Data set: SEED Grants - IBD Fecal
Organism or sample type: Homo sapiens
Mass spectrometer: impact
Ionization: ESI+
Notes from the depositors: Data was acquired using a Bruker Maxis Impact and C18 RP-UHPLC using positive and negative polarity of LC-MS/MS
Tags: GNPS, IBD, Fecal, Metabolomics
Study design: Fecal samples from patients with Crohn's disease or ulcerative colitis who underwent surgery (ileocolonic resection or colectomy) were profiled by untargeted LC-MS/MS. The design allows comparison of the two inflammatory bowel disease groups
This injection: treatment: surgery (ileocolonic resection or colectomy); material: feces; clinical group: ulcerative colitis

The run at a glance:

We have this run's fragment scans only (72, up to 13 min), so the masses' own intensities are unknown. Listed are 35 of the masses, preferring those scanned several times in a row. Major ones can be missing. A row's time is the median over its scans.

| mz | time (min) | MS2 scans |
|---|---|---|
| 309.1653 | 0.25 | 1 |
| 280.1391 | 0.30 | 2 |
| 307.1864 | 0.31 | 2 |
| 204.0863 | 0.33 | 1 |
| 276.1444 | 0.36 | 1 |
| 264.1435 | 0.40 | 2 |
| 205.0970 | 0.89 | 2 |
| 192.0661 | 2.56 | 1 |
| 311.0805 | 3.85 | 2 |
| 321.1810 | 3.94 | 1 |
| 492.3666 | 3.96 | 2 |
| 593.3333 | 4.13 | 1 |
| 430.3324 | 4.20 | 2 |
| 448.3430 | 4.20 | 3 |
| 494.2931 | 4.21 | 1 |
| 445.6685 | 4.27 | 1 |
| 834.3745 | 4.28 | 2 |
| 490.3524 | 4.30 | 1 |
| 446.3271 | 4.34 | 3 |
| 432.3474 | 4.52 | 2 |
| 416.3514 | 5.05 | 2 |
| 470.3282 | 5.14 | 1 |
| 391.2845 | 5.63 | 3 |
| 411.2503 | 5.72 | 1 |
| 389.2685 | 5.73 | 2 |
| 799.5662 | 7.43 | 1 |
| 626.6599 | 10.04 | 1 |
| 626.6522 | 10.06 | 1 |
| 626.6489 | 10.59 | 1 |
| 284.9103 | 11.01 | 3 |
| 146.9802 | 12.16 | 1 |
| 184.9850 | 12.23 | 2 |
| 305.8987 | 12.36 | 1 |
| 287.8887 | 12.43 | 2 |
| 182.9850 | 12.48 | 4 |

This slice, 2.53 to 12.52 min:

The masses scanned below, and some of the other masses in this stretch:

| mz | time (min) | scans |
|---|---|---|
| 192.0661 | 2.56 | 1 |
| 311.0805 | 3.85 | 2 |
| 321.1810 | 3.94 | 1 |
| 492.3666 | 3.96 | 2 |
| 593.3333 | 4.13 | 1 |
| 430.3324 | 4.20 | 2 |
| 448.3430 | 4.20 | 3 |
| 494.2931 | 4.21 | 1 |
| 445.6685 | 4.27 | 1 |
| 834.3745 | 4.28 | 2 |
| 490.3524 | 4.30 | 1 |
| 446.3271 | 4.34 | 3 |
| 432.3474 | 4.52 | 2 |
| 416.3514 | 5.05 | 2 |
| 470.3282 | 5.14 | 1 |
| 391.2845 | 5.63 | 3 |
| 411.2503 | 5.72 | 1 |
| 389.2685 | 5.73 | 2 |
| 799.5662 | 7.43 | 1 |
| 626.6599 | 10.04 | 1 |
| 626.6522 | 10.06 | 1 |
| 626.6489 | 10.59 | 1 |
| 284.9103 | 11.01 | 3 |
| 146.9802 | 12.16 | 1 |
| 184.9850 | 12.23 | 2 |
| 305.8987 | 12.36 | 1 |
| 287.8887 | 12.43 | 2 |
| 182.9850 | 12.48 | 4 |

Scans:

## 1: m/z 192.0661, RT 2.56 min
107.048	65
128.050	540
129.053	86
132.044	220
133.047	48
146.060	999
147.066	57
[M+H]+ of C10H9NO3, probably (2-oxo-2,3-dihydro-1H-indol-3-yl)acetic acid, O=C(O)CC1C(O)=Nc2ccccc21. Likely class: Indoles and derivatives. This scan alone may not settle the call.
Possible structures for C10H9NO3 [M+H]+ (probability):
(2-oxo-2,3-dihydro-1H-indol-3-yl)acetic acid, O=C(O)CC1C(O)=Nc2ccccc21, p=0.75
something else, p=0.25
Peaks:
107.048 = C7H7O+ loss of C3H3NO2
128.050 = C9H6N+ loss of CH2O2 + H2O
132.044 = C8H6NO+ loss of C2H4O2
146.060 = C9H8NO+ loss of CH2O2

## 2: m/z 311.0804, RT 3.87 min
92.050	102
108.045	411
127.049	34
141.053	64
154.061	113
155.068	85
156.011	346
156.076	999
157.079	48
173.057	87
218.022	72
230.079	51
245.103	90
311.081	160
[M+H]+ of C12H14N4O4S, probably Sulfadimethoxine, COc1cc(NS(=O)(=O)c2ccc(N)cc2)nc(OC)n1. Likely class: Benzene and substituted derivatives.
Possible structures for C12H14N4O4S [M+H]+ (probability):
Sulfadimethoxine, COc1cc(NS(=O)(=O)c2ccc(N)cc2)nc(OC)n1, p=0.79
sulphamoprine, COc1cc(OC)nc(NS(=O)(=O)c2ccc(N)cc2)n1, p=0.09
Sulfadoxine, COc1ncnc(NS(=O)(=O)c2ccc(N)cc2)c1OC, p=0.05
something else, p=0.07
Peaks:
92.050 = C6H6N+
108.045 = C6H6NO+
154.061 = C6H8N3O2+
156.011 = C6H6NO2S+
156.076 = C6H10N3O2+
218.022 = C6H8N3O4S+ loss of C6H7N
245.103 = C12H13N4O2+ loss of H2O2S
311.081 = C12H15N4O4S+ precursor

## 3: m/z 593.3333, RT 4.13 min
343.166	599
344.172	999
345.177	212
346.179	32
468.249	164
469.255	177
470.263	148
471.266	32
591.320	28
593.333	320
C33H45N4O6+; most likely C33H44N4O6 as [M+H]+. No structure assigned. Likely class: Tetrapyrroles and derivatives.
Possible structures for C33H44N4O6 [M+H]+ (probability):
CCC1=C(C)C(=O)NC1CC1=NC(=Cc2[nH]c(CC3NC(=O)C(CC)C3C)c(C)c2CCC(=O)O)C(CCC(=O)O)=C1C (in silico), p=0.12
CCC=C(C)C(Cc1[nH]c(C=C2N=C(CC3NC(=O)C(C)=C3CC)C(C)=C2CCC(=O)O)c(CCC(=O)O)c1C)NC=O, p=0.04
something else, p=0.84
Peaks:
469.255 = C28H37O6+
470.263 = C26H36N3O5+
593.333 = C33H45N4O6+ precursor

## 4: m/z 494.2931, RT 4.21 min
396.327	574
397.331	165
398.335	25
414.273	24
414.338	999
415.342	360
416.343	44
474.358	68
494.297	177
C27H44NO5S+; most likely C27H43NO5S as [M+H]+. No structure assigned.
Peaks:
396.327 = C27H42NO+ loss of H2O4S
414.338 = C27H44NO2+ loss of SO3
494.297 = C27H44NO5S+ precursor

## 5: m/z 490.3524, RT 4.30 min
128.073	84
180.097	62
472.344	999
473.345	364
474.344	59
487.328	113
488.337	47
Tentative composition C29H48NO5+. This scan alone may not settle the call.
Peaks:
472.344 = C29H46NO4+ loss of H2O

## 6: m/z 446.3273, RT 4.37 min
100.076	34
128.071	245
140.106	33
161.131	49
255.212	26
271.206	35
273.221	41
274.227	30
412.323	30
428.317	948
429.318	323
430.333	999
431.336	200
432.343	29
The ion is C27H44NO4+.

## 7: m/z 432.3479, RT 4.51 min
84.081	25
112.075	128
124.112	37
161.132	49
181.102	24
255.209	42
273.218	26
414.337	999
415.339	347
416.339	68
[M+H]+ of C27H45NO3; a weak lead is CC1CNC2C(C)C3C(CC4C5CCC6CC(O)CCC6(C)C5CCC43C)OC2(O)C1 or something close to it. Likely class: Steroids and steroid derivatives.
Possible structures for C27H45NO3 [M+H]+ (probability):
CC1CNC2C(C)C3C(CC4C5CCC6CC(O)CCC6(C)C5CCC43C)OC2(O)C1, p=0.35
CC1CNC2(CC1O)OC1CC3C4CCC5CC(O)CCC5(C)C4CCC3(C)C1C2C, p=0.06
Peimine, CC1CCC2N(C1)CC1C3CC4C(CC(O)C5CC(O)CCC54C)C3CCC1C2(C)O, p=0.03
something else, p=0.56
Peaks:
112.075 = C6H10NO+
161.132 = C12H17+
255.209 = C19H27+
414.337 = C27H44NO2+ loss of H2O

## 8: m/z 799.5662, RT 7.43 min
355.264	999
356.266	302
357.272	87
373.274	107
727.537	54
Tentative composition C48H79O9+. This scan alone may not settle the call.
Possible structures for C48H78O9 [M+H]+ (probability):
CC(CCC(=O)OC1CCC2(C)C(C1)CC(O)C1C2CC(O)C2(C)C(C(C)CCC(=O)O)CCC12)C1CCC2C3C(O)CC4CC(O)CCC4(C)C3CC(O)C12C, p=0.24
CC(CCC(=O)OC(=O)CCC(C)C1CCC2C3C(O)CC4CC(O)CCC4(C)C3CC(O)C12C)C1CCC2C3C(O)CC4CC(O)CCC4(C)C3CC(O)C12C, p=0.20
something else, p=0.56
Peaks:
355.264 = C24H35O2+
373.274 = C24H37O3+

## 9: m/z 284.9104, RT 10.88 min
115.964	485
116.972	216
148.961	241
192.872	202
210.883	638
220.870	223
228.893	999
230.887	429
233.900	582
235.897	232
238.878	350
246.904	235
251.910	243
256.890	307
Likely inorganic or metal-containing ion.

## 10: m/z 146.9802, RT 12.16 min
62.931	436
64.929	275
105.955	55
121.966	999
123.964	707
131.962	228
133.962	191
Likely inorganic or metal-containing ion.

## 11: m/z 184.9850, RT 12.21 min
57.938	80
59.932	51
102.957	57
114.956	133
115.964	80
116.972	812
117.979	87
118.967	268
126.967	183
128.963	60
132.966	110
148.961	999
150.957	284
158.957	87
Likely inorganic or metal-containing ion.

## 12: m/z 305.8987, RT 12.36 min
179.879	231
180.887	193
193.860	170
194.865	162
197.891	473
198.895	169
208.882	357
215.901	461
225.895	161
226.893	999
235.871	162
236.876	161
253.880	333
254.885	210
Likely inorganic or metal-containing ion.

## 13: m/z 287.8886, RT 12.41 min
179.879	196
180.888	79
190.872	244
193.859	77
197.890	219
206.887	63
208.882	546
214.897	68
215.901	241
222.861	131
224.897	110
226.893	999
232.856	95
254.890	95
Likely inorganic or metal-containing ion.

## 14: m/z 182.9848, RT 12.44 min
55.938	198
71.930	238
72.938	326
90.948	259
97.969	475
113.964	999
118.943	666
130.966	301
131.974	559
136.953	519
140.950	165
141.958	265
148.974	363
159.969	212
Likely inorganic or metal-containing ion.

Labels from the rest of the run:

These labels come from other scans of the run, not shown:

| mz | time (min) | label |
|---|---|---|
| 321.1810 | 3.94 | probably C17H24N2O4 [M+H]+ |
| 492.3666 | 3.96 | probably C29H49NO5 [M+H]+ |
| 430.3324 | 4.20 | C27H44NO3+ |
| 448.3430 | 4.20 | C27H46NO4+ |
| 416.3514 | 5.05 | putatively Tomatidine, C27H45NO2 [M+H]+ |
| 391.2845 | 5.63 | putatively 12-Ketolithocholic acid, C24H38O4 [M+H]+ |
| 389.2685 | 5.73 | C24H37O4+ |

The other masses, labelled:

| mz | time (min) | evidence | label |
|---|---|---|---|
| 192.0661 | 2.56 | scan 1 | likely (2-oxo-2,3-dihydro-1H-indol-3-yl)acetic acid, C10H9NO3 [M+H]+ |
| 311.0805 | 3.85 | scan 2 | likely Sulfadimethoxine, C12H14N4O4S [M+H]+, often an added standard |
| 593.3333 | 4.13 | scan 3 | probably C33H44N4O6 [M+H]+ |
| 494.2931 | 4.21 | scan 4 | probably C27H43NO5S [M+H]+ |
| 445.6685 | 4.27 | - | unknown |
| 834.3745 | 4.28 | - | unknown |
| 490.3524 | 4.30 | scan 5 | tentatively C29H48NO5+ |
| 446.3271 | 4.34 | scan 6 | probably C27H44NO4+ |
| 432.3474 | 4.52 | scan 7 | tentatively CC1CNC2C(C)C3C(CC4C5CCC6CC(O)CCC6(C)C5CCC43C)OC2(O)C1 or an isomer, C27H45NO3 [M+H]+ |
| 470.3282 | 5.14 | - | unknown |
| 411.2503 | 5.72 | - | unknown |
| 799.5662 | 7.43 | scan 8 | tentatively C48H79O9+ |
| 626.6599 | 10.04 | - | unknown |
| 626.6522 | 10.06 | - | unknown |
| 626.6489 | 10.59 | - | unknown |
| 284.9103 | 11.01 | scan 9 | probably an inorganic or metal-containing ion |
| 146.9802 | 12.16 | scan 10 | probably an inorganic or metal-containing ion |
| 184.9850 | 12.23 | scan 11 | probably an inorganic or metal-containing ion |
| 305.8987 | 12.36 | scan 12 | probably an inorganic or metal-containing ion |
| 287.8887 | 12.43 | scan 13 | probably an inorganic or metal-containing ion |
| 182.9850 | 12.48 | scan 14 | probably an inorganic or metal-containing ion |